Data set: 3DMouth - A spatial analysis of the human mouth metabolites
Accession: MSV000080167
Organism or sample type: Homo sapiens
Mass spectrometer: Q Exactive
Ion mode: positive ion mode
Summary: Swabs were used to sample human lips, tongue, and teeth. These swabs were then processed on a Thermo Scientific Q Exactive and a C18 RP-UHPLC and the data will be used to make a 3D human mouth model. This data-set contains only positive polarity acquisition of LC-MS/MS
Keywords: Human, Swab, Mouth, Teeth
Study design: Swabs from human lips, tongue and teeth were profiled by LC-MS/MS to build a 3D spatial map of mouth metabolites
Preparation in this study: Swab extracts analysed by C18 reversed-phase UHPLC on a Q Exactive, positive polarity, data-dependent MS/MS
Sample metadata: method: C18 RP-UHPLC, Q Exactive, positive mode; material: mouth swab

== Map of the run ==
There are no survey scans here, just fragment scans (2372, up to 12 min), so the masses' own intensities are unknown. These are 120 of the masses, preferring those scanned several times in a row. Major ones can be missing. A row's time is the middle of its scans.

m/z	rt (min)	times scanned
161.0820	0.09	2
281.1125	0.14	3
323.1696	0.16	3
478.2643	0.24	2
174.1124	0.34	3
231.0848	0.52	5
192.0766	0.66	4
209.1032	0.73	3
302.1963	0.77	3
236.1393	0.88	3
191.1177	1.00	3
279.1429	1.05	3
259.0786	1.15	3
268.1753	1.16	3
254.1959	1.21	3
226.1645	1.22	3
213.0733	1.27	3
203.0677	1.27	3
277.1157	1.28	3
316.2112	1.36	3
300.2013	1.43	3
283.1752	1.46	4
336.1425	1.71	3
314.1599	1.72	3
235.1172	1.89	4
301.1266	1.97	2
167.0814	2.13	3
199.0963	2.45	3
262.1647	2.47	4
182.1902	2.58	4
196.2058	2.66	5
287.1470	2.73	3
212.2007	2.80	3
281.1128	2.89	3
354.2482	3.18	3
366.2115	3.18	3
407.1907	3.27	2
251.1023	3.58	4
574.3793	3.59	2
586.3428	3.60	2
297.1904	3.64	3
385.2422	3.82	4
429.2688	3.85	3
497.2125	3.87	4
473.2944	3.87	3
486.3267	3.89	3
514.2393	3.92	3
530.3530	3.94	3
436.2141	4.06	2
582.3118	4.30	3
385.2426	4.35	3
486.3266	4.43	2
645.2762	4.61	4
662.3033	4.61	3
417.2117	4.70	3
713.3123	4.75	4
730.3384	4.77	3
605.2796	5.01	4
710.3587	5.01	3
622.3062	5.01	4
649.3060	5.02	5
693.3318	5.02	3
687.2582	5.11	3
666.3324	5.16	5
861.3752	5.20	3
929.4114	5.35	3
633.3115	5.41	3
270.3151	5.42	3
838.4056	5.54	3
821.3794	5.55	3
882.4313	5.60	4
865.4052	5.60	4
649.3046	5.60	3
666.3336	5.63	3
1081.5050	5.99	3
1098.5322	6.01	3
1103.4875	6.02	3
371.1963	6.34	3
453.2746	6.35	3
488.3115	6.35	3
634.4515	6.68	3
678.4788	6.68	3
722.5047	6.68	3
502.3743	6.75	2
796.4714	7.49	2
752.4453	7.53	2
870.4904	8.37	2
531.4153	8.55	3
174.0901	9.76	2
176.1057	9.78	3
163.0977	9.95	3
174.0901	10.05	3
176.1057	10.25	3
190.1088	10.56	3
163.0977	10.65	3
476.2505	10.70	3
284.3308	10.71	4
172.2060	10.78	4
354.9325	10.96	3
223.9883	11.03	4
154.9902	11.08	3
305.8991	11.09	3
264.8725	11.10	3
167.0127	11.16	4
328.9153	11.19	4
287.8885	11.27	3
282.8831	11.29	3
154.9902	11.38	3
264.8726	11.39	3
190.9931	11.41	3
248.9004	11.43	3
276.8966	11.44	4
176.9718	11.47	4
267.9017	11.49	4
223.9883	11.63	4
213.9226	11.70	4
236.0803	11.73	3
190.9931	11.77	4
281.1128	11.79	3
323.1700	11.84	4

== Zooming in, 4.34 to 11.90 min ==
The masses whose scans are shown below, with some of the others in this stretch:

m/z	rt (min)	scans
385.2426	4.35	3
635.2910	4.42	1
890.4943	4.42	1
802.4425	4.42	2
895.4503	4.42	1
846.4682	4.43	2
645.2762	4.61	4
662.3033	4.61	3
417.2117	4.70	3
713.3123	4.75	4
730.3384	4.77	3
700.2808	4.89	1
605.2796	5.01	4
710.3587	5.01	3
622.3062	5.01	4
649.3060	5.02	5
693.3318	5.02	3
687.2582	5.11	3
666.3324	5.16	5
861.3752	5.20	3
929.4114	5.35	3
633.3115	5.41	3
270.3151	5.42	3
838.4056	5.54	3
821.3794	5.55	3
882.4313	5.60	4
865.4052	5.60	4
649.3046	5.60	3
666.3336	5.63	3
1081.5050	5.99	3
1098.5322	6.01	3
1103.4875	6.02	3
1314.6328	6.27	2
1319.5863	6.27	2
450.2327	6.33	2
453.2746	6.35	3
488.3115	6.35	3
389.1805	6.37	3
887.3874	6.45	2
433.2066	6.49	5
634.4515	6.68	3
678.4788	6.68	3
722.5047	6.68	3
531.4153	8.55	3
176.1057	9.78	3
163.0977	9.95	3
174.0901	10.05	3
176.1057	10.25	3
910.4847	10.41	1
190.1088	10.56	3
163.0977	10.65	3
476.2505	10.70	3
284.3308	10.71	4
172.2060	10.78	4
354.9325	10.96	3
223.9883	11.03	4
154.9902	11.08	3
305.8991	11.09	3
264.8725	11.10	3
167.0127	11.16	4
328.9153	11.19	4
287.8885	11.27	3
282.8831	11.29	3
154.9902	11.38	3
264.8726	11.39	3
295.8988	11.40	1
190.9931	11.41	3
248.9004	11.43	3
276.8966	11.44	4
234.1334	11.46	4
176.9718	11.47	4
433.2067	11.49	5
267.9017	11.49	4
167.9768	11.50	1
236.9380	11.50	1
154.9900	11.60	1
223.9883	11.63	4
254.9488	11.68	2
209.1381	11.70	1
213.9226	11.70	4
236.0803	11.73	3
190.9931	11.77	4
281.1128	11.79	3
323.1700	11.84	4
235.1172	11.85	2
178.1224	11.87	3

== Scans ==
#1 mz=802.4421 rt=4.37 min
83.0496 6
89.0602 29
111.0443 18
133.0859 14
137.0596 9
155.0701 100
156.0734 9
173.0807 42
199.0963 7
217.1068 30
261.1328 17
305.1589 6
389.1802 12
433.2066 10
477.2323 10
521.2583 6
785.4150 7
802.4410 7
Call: Best ion formula, uncertain: C36H68NO18+. Confidence 0.81.
Peak formulas, by exact mass:
- m/z 83.0496 C5H7O+
- m/z 89.0602 C4H9O2+
- m/z 111.0443 C6H7O2+
- m/z 137.0596 C8H9O2+
- m/z 173.0807 C8H13O4+
- m/z 199.0963 C10H15O4+
- m/z 217.1068 C10H17O5+
- m/z 261.1328 C12H21O6+
- m/z 305.1589 C14H25O7+
- m/z 389.1802 C18H29O9+
- m/z 433.2066 C20H33O10+
- m/z 477.2323 C22H37O11+
- m/z 521.2583 C24H41O12+
- m/z 785.4150 C36H65O18+
- m/z 802.4410 precursor

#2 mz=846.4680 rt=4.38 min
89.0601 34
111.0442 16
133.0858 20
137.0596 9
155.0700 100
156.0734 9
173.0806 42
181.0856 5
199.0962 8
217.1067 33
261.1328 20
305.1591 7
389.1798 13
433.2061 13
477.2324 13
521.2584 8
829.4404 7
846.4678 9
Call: Best ion formula, uncertain: C38H72NO19+. Confidence 0.53.
Peak formulas, by exact mass:
- m/z 89.0601 C4H9O2+
- m/z 111.0442 C6H7O2+
- m/z 137.0596 C8H9O2+
- m/z 173.0806 C8H13O4+
- m/z 181.0856 C10H13O3+
- m/z 199.0962 C10H15O4+
- m/z 217.1067 C10H17O5+
- m/z 261.1328 C12H21O6+
- m/z 305.1591 C14H25O7+
- m/z 389.1798 C18H29O9+
- m/z 433.2061 C20H33O10+
- m/z 477.2324 C22H37O11+
- m/z 521.2584 C24H41O12+
- m/z 829.4404 C38H69O19+
- m/z 846.4678 precursor

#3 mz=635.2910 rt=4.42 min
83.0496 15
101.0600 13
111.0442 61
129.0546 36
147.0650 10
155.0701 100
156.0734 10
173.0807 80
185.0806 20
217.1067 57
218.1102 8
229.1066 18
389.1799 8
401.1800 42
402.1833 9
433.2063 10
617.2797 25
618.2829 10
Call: Ion C29H47O15+, likely [M+H]+ of C29H46O15; structure open. Confidence 0.86.
Peak formulas, by exact mass:
- m/z 83.0496 C5H7O+
- m/z 101.0600 C5H9O2+
- m/z 111.0442 C6H7O2+
- m/z 129.0546 C6H9O3+
- m/z 147.0650 C6H11O4+
- m/z 173.0807 C8H13O4+
- m/z 185.0806 C9H13O4+
- m/z 217.1067 C10H17O5+
- m/z 229.1066 C11H17O5+
- m/z 389.1799 C18H29O9+
- m/z 401.1800 C19H29O9+
- m/z 433.2063 C20H33O10+
- m/z 617.2797 C29H45O14+

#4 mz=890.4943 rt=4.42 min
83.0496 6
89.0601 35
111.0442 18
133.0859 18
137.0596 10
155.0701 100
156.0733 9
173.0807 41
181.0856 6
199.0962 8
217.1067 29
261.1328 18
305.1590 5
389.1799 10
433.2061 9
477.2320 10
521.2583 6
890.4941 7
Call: Best ion formula, uncertain: C40H76NO20+. Confidence 0.85.
Peak formulas, by exact mass:
- m/z 83.0496 C5H7O+
- m/z 89.0601 C4H9O2+
- m/z 111.0442 C6H7O2+
- m/z 137.0596 C8H9O2+
- m/z 173.0807 C8H13O4+
- m/z 181.0856 C10H13O3+
- m/z 199.0962 C10H15O4+
- m/z 217.1067 C10H17O5+
- m/z 261.1328 C12H21O6+
- m/z 305.1590 C14H25O7+
- m/z 389.1799 C18H29O9+
- m/z 433.2061 C20H33O10+
- m/z 477.2320 C22H37O11+
- m/z 521.2583 C24H41O12+
- m/z 890.4941 precursor

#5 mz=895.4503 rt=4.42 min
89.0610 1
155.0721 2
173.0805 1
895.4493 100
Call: Best ion formula, uncertain: C40H72NaO20+. Another ion of the same compound would help confirm this.

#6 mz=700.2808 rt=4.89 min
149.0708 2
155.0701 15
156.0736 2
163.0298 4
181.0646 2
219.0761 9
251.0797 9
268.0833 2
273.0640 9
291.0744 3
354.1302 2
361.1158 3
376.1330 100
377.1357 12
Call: Candidate ion formulas, none certain: C36H41F3N3O8+ 0.84. Top candidate: [M+H]+ of C36H40F3N3O8. If C36H41F3N3O8+: assigned ions: 273.0640 C15H8F3N2+, 251.0797 C13H10F3N2+.

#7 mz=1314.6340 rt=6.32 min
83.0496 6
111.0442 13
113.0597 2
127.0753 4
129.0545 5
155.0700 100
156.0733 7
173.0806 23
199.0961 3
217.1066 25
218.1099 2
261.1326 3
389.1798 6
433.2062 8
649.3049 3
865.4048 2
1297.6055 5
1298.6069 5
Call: Ion C60H100NO30+, likely [2M+NH4]+ of C30H48O15; structure open. Another ion of the same compound would help confirm this. Confidence 0.89.
Peak formulas, by exact mass:
- m/z 83.0496 C5H7O+
- m/z 111.0442 C6H7O2+
- m/z 129.0545 C6H9O3+
- m/z 173.0806 C8H13O4+
- m/z 217.1066 C10H17O5+
- m/z 389.1798 C18H29O9+
- m/z 433.2062 C20H33O10+
- m/z 1297.6055 C60H97O30+
- m/z 1298.6069 C59H96NO30+

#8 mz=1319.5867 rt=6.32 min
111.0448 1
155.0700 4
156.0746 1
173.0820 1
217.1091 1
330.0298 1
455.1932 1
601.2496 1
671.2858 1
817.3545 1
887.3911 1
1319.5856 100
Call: Elutes with scan 7, and the two masses fit one molecule, C30H48O15, as [2M+NH4]+ there and [2M+Na]+ here. So this ion is probably C60H96NaO30+.
Peak formulas, by exact mass:
- m/z 111.0448 C6H7O2+
- m/z 173.0820 C8H13O4+
- m/z 217.1091 C10H17O5+
- m/z 1319.5856 precursor

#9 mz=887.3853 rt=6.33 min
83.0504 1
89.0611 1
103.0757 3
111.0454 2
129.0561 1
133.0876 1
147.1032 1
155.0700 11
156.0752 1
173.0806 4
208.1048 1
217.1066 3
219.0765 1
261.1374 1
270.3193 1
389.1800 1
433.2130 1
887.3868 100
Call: Ion C40H64NaO20+, likely [M+Na]+ of C40H64O20; structure open. Another ion of the same compound would help confirm this. Confidence 0.85.
Peak formulas, by exact mass:
- m/z 83.0504 C5H7O+
- m/z 89.0611 C4H9O2+
- m/z 103.0757 C5H11O2+
- m/z 111.0454 C6H7O2+
- m/z 129.0561 C6H9O3+
- m/z 173.0806 C8H13O4+
- m/z 887.3868 precursor

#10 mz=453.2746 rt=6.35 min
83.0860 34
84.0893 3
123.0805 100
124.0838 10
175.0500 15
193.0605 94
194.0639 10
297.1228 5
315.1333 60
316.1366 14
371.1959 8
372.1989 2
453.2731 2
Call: Best ion formula, uncertain: C27H37N2O4+. Confidence 0.52.
Peak formulas, by exact mass:
- m/z 83.0860 C6H11+
- m/z 123.0805 C8H11O+
- m/z 175.0500 C9H7N2O2+
- m/z 193.0605 C9H9N2O3+
- m/z 297.1228 C17H17N2O3+
- m/z 315.1333 C17H19N2O4+
- m/z 371.1959 C21H27N2O4+
- m/z 453.2731 precursor

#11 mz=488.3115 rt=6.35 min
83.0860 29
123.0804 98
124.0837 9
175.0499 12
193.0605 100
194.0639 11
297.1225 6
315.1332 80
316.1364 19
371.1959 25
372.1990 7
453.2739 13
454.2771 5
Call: Ion C27H42N3O5+, likely [M+NH4]+ of C27H38N2O5; structure open. Confidence 0.89.
Peak formulas, by exact mass:
- m/z 83.0860 C6H11+
- m/z 123.0804 C8H11O+
- m/z 175.0499 C9H7N2O2+
- m/z 193.0605 C9H9N2O3+
- m/z 315.1332 C17H19N2O4+
- m/z 371.1959 C21H27N2O4+
- m/z 453.2739 C27H37N2O4+

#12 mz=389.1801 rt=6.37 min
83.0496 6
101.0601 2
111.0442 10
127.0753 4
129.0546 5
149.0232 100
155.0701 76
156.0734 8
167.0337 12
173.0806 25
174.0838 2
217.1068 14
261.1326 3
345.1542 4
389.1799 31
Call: [M+H]+ of C18H28O9; best candidate, uncertain: 1,4,7,14,17-pentaoxacyclotricosane-8,13,18,23-tetrone, O=C1CCCCC(=O)OCCOC(=O)CCCCC(=O)OCCOCCO1. Confidence 0.65.
Peak formulas, by exact mass:
- m/z 83.0496 C5H7O+
- m/z 111.0442 C6H7O2+
- m/z 129.0546 C6H9O3+
- m/z 149.0232 C8H5O3+
- m/z 167.0337 C8H7O4+
- m/z 173.0806 C8H13O4+
- m/z 217.1068 C10H17O5+
- m/z 345.1542 C16H25O8+
- m/z 389.1799 precursor
Chance of each structure for C18H28O9 [M+H]+:
- 1,4,7,14,17-pentaoxacyclotricosane-8,13,18,23-tetrone, O=C1CCCCC(=O)OCCOC(=O)CCCCC(=O)OCCOCCO1: 65%
- not listed: 35%

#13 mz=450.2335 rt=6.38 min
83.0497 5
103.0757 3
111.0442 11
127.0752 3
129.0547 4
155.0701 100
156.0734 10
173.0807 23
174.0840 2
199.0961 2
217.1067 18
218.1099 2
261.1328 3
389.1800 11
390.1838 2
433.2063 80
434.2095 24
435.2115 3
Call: Likely 1,4,7,14,17,20-hexaoxacyclohexacosane-8,13,21,26-tetrone, O=C1CCCCC(=O)OCCOCCOC(=O)CCCCC(=O)OCCOCCO1 (C20H32O10, [M+NH4]+). Confidence 0.74.
Peak formulas, by exact mass:
- m/z 83.0497 C5H7O+
- m/z 111.0442 C6H7O2+
- m/z 129.0547 C6H9O3+
- m/z 173.0807 C8H13O4+
- m/z 217.1067 C10H17O5+
- m/z 389.1800 C18H29O9+
- m/z 433.2063 C20H33O10+
Chance of each structure for C20H32O10 [M+NH4]+:
- 1,4,7,14,17,20-hexaoxacyclohexacosane-8,13,21,26-tetrone, O=C1CCCCC(=O)OCCOCCOC(=O)CCCCC(=O)OCCOCCO1: 74%
- not listed: 26%

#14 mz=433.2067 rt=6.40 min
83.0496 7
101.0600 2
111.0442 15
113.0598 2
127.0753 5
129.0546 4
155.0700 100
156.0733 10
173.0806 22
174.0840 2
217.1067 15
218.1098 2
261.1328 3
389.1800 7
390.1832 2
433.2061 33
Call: [M+H]+ of C20H32O10; best candidate, uncertain: 1,4,7,14,17,20-hexaoxacyclohexacosane-8,13,21,26-tetrone, O=C1CCCCC(=O)OCCOCCOC(=O)CCCCC(=O)OCCOCCO1. Confidence 0.67.
Peak formulas, by exact mass:
- m/z 83.0496 C5H7O+
- m/z 111.0442 C6H7O2+
- m/z 127.0753 C7H11O2+
- m/z 129.0546 C6H9O3+
- m/z 173.0806 C8H13O4+
- m/z 217.1067 C10H17O5+
- m/z 389.1800 C18H29O9+
- m/z 433.2061 precursor
Chance of each structure for C20H32O10 [M+H]+:
- 1,4,7,14,17,20-hexaoxacyclohexacosane-8,13,21,26-tetrone, O=C1CCCCC(=O)OCCOCCOC(=O)CCCCC(=O)OCCOCCO1: 67%
- not listed: 33%

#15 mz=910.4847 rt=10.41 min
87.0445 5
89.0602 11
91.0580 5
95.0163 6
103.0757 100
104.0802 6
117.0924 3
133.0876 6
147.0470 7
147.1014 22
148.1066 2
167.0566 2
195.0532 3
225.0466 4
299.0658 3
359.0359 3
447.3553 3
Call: Small ions: 89.0602 C4H9O2+, 87.0445 C4H7O2+.

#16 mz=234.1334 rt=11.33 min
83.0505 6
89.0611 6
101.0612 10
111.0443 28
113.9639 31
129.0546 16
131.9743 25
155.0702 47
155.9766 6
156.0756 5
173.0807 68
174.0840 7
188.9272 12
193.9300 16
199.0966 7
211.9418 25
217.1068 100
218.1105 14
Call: Tentatively Lactone G (AA-DEG), O=C1CCCCC(=O)OCCOCCO1 or a related isomer (C10H16O5, [M+NH4]+). Confidence 0.66.
Peak formulas, by exact mass:
- m/z 83.0505 C5H7O+
- m/z 89.0611 C4H9O2+
- m/z 101.0612 C5H9O2+
- m/z 111.0443 C6H7O2+
- m/z 129.0546 C6H9O3+
- m/z 173.0807 C8H13O4+
- m/z 199.0966 C10H15O4+
- m/z 217.1068 C10H17O5+
Chance of each structure for C10H16O5 [M+NH4]+:
- Lactone G (AA-DEG), O=C1CCCCC(=O)OCCOCCO1: 43%
- 1,2,7-trioxacyclotridecane-8,13-dione, O=C1CCCCC(=O)OOCCCCO1: 3%
- not listed: 54%

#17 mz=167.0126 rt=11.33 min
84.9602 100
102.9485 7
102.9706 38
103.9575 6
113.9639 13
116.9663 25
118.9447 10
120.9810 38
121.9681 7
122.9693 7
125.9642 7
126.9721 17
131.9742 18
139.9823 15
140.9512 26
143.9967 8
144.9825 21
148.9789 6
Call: Likely inorganic or metal-containing ion. Confidence 0.80.

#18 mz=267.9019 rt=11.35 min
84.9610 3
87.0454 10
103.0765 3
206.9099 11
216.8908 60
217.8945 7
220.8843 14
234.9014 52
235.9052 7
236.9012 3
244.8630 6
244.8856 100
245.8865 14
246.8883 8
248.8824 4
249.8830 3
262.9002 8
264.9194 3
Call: Likely inorganic or metal-containing ion. Confidence 0.80.

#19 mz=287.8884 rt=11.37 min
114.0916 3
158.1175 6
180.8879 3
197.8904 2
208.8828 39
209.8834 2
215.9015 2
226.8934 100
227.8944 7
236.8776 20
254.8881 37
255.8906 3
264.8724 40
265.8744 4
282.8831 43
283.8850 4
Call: Likely inorganic or metal-containing ion. Confidence 0.80.

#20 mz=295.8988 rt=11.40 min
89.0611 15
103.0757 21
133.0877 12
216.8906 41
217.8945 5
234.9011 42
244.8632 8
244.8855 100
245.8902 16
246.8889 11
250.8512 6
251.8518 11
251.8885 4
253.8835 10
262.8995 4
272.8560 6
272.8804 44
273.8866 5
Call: Likely inorganic or metal-containing ion. Confidence 0.80.

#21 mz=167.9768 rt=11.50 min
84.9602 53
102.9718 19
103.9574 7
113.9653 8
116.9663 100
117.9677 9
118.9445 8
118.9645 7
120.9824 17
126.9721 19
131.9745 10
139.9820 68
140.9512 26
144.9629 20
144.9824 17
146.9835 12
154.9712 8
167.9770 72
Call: Likely inorganic or metal-containing ion. Confidence 0.80.

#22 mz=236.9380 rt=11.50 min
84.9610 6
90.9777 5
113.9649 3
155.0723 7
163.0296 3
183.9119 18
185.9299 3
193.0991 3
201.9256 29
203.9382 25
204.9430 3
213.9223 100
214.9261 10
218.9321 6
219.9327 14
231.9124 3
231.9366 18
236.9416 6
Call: Likely inorganic or metal-containing ion. Confidence 0.80.

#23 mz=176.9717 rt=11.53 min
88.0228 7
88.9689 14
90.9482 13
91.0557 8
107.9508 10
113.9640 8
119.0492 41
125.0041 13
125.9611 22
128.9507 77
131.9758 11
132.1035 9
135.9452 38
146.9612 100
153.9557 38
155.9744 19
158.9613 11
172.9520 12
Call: Likely inorganic or metal-containing ion. Confidence 0.80.

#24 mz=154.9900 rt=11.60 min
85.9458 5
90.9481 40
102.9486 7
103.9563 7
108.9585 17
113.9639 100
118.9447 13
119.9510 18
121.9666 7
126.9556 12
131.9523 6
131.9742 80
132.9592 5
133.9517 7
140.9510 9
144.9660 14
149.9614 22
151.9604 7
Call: Likely inorganic or metal-containing ion. Confidence 0.80.

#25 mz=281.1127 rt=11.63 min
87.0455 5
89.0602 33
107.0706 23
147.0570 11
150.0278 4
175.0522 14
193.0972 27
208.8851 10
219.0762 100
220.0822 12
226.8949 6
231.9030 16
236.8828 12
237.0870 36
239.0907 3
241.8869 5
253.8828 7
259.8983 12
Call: Candidate ion formulas, none certain: C13H17N2O5+ 0.50. Top candidate: [M+H]+ of C13H16N2O5. If C13H17N2O5+: fragment formulas: 237.0870 C11H13N2O4+, 219.0762 C11H11N2O3+, 193.0972 C10H13N2O2+, 107.0706 C4H11O3+, 89.0602 C4H9O2+, 87.0455 C4H7O2+.

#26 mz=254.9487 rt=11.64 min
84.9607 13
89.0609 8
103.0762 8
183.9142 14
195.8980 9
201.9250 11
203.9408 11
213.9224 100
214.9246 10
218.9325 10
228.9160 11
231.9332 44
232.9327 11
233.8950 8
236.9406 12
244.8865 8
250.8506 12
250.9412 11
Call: Likely inorganic or metal-containing ion. Confidence 0.80.

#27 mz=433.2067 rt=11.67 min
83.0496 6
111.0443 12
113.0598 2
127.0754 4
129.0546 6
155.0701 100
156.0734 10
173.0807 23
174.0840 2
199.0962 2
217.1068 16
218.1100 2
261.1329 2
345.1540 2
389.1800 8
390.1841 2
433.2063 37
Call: [M+H]+ of C20H32O10; best candidate, uncertain: 1,4,7,14,17,20-hexaoxacyclohexacosane-8,13,21,26-tetrone, O=C1CCCCC(=O)OCCOCCOC(=O)CCCCC(=O)OCCOCCO1. Confidence 0.67.
Peak formulas, by exact mass:
- m/z 83.0496 C5H7O+
- m/z 111.0443 C6H7O2+
- m/z 127.0754 C7H11O2+
- m/z 129.0546 C6H9O3+
- m/z 173.0807 C8H13O4+
- m/z 217.1068 C10H17O5+
- m/z 389.1800 C18H29O9+
- m/z 433.2063 precursor
Chance of each structure for C20H32O10 [M+H]+:
- 1,4,7,14,17,20-hexaoxacyclohexacosane-8,13,21,26-tetrone, O=C1CCCCC(=O)OCCOCCOC(=O)CCCCC(=O)OCCOCCO1: 67%
- not listed: 33%

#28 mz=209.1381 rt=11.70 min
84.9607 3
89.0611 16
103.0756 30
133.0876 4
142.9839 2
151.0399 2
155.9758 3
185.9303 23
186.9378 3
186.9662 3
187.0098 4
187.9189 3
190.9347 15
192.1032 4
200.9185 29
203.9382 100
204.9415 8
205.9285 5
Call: Composition C9H21O5+; not identified further. Much of the strong signal is not assigned to this ion.

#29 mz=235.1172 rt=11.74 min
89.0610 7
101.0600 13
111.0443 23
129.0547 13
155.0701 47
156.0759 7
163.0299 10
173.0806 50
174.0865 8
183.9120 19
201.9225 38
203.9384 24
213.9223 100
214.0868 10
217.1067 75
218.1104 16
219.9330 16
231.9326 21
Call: Ion C10H19O6+, likely [M+H]+ of C10H18O6; structure open. Much of the strong signal is not assigned to this ion.

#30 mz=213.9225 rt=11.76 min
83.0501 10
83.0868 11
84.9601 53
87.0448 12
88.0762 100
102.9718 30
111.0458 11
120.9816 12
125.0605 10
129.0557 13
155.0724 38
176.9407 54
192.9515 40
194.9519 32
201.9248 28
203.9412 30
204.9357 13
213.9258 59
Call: Likely iron adduct ion: FeC2H6O6S+. Confidence 0.84.

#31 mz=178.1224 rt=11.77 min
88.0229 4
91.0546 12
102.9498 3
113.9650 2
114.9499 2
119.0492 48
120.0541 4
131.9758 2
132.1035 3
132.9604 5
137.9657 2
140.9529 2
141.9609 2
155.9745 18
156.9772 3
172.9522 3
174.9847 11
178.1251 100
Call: Losses from the precursor: C3H9N to 119.0492. Small ions: 91.0546 C7H7+.

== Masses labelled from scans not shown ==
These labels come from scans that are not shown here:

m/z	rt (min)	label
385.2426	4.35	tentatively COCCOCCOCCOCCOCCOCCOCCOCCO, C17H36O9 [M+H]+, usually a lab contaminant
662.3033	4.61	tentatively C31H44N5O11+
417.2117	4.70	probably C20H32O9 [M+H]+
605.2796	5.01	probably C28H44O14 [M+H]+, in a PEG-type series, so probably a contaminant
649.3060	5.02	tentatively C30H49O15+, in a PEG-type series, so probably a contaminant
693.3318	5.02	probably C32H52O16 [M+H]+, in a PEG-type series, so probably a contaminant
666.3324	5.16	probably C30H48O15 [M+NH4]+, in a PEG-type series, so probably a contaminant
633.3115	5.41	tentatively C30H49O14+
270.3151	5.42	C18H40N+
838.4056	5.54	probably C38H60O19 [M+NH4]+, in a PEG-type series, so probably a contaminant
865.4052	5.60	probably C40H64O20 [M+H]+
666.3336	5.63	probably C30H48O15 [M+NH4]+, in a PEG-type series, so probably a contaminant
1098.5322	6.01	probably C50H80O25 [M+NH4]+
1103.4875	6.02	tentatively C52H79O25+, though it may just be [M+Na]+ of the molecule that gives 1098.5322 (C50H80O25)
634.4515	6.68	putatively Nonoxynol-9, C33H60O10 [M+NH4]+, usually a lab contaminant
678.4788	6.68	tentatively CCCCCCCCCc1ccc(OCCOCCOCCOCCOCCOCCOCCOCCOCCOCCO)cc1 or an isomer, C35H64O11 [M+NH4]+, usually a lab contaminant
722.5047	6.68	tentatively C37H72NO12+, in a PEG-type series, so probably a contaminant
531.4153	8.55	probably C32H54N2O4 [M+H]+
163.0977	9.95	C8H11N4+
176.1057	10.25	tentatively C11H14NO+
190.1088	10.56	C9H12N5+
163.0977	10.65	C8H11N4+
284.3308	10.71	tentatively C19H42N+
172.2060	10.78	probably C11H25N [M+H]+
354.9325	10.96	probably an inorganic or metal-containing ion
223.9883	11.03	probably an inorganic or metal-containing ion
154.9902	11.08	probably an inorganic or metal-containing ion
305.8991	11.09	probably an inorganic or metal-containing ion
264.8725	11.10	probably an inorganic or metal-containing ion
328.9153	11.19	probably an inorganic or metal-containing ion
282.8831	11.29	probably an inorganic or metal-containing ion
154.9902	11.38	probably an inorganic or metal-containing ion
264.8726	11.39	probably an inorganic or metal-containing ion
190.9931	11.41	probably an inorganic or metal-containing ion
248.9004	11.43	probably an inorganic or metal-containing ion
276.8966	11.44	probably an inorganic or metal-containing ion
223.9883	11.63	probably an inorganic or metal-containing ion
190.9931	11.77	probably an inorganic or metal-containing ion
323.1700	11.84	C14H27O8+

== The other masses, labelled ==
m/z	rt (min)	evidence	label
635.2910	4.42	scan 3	probably C29H46O15 [M+H]+
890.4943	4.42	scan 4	tentatively C40H76NO20+, in a PEG-type series, so probably a contaminant
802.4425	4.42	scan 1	tentatively C36H68NO18+, in a PEG-type series, so probably a contaminant
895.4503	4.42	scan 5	tentatively C40H72NaO20+
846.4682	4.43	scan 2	tentatively C38H72NO19+, in a PEG-type series, so probably a contaminant
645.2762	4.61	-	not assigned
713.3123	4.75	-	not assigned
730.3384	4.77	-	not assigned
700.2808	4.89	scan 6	not assigned
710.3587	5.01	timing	probably [M+NH4]+ of the molecule that gives 693.3318 (C32H52O16), in a PEG-type series, so probably a contaminant
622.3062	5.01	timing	probably [M+NH4]+ of the molecule that gives 605.2796 (C28H44O14), in a PEG-type series, so probably a contaminant
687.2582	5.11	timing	probably [M+K]+ of the molecule that gives 666.3324 (C30H48O15), in a PEG-type series, so probably a contaminant
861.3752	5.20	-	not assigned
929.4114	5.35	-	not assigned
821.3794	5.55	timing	probably [M+H]+ of the molecule that gives 838.4056 (C38H60O19), in a PEG-type series, so probably a contaminant
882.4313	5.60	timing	probably [M+NH4]+ of the molecule that gives 865.4052 (C40H64O20)
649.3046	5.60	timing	probably [M+H]+ of the molecule that gives 666.3336 (C30H48O15), in a PEG-type series, so probably a contaminant
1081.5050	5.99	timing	probably [M+H]+ of the molecule that gives 1098.5322 (C50H80O25)
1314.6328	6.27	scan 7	probably C30H48O15 [2M+NH4]+
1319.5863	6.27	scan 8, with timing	probably [2M+Na]+ of the molecule that gives 1314.6328 (C30H48O15)
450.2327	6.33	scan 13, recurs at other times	likely 1,4,7,14,17,20-hexaoxacyclohexacosane-8,13,21,26-tetrone, C20H32O10 [M+NH4]+, usually a lab contaminant (perhaps background, or a peak's tail)
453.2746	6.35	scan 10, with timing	probably [M+H-H2O]+ of the molecule that gives 488.3115 (C27H38N2O5)
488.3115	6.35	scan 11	probably C27H38N2O5 [M+NH4]+
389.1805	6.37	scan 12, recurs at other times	tentatively 1,4,7,14,17-pentaoxacyclotricosane-8,13,18,23-tetrone, C18H28O9 [M+H]+, usually a lab contaminant (perhaps background, or a peak's tail)
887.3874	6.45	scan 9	probably C40H64O20 [M+Na]+
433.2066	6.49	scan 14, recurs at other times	tentatively 1,4,7,14,17,20-hexaoxacyclohexacosane-8,13,21,26-tetrone, C20H32O10 [M+H]+, usually a lab contaminant (perhaps background, or a peak's tail)
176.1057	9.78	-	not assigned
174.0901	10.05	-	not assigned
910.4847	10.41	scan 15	not assigned
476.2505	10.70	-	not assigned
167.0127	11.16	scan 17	probably an inorganic or metal-containing ion
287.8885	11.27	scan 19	probably an inorganic or metal-containing ion
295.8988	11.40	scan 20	probably an inorganic or metal-containing ion
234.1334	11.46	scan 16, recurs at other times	tentatively Lactone G (AA-DEG) or an isomer, C10H16O5 [M+NH4]+, usually a lab contaminant (perhaps background, or a peak's tail)
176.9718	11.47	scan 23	probably an inorganic or metal-containing ion
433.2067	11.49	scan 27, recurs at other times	tentatively 1,4,7,14,17,20-hexaoxacyclohexacosane-8,13,21,26-tetrone, C20H32O10 [M+H]+, usually a lab contaminant (perhaps background, or a peak's tail)
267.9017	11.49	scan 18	probably an inorganic or metal-containing ion
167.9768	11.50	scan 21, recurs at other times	probably an inorganic or metal-containing ion (perhaps background, or a peak's tail)
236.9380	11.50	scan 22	probably an inorganic or metal-containing ion
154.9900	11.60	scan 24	probably an inorganic or metal-containing ion
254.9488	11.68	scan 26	probably an inorganic or metal-containing ion
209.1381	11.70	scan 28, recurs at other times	probably C9H21O5+ (the spectrum may be mixed) (perhaps background, or a peak's tail)
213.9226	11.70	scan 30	probably an iron adduct ion
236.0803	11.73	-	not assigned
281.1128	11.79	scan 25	not assigned
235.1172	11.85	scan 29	probably C10H18O6 [M+H]+ (the spectrum may be mixed)
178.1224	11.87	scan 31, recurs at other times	not assigned (perhaps background, or a peak's tail)

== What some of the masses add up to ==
- At 5.01 min, 2 masses probably come from one molecule, C28H44O14, in a PEG-type series, so probably a contaminant: 605.2796 [M+H]+ and 622.3062 [M+NH4]+.
- At 5.02 min, 2 masses probably come from one molecule, C32H52O16, in a PEG-type series, so probably a contaminant: 693.3318 [M+H]+ and 710.3587 [M+NH4]+.
- At 5.16 min, 2 masses probably come from one molecule, C30H48O15, in a PEG-type series, so probably a contaminant: 666.3324 [M+NH4]+ and 687.2582 [M+K]+.
- At 5.54 min, 2 masses probably come from one molecule, C38H60O19, in a PEG-type series, so probably a contaminant: 838.4056 [M+NH4]+ and 821.3794 [M+H]+.
- At 5.60 min, 2 masses probably come from one molecule, C40H64O20: 865.4052 [M+H]+ and 882.4313 [M+NH4]+.
- At 5.63 min, 2 masses probably come from one molecule, C30H48O15, in a PEG-type series, so probably a contaminant: 666.3336 [M+NH4]+ and 649.3046 [M+H]+.
- At 6.01 min, 2 masses probably come from one molecule, C50H80O25: 1098.5322 [M+NH4]+ and 1081.5050 [M+H]+.
- At 6.27 min, 2 masses probably come from one molecule, C30H48O15: 1314.6328 [2M+NH4]+ and 1319.5863 [2M+Na]+.
- At 6.35 min, 2 masses probably come from one molecule, C27H38N2O5: 488.3115 [M+NH4]+ and 453.2746 [M+H-H2O]+.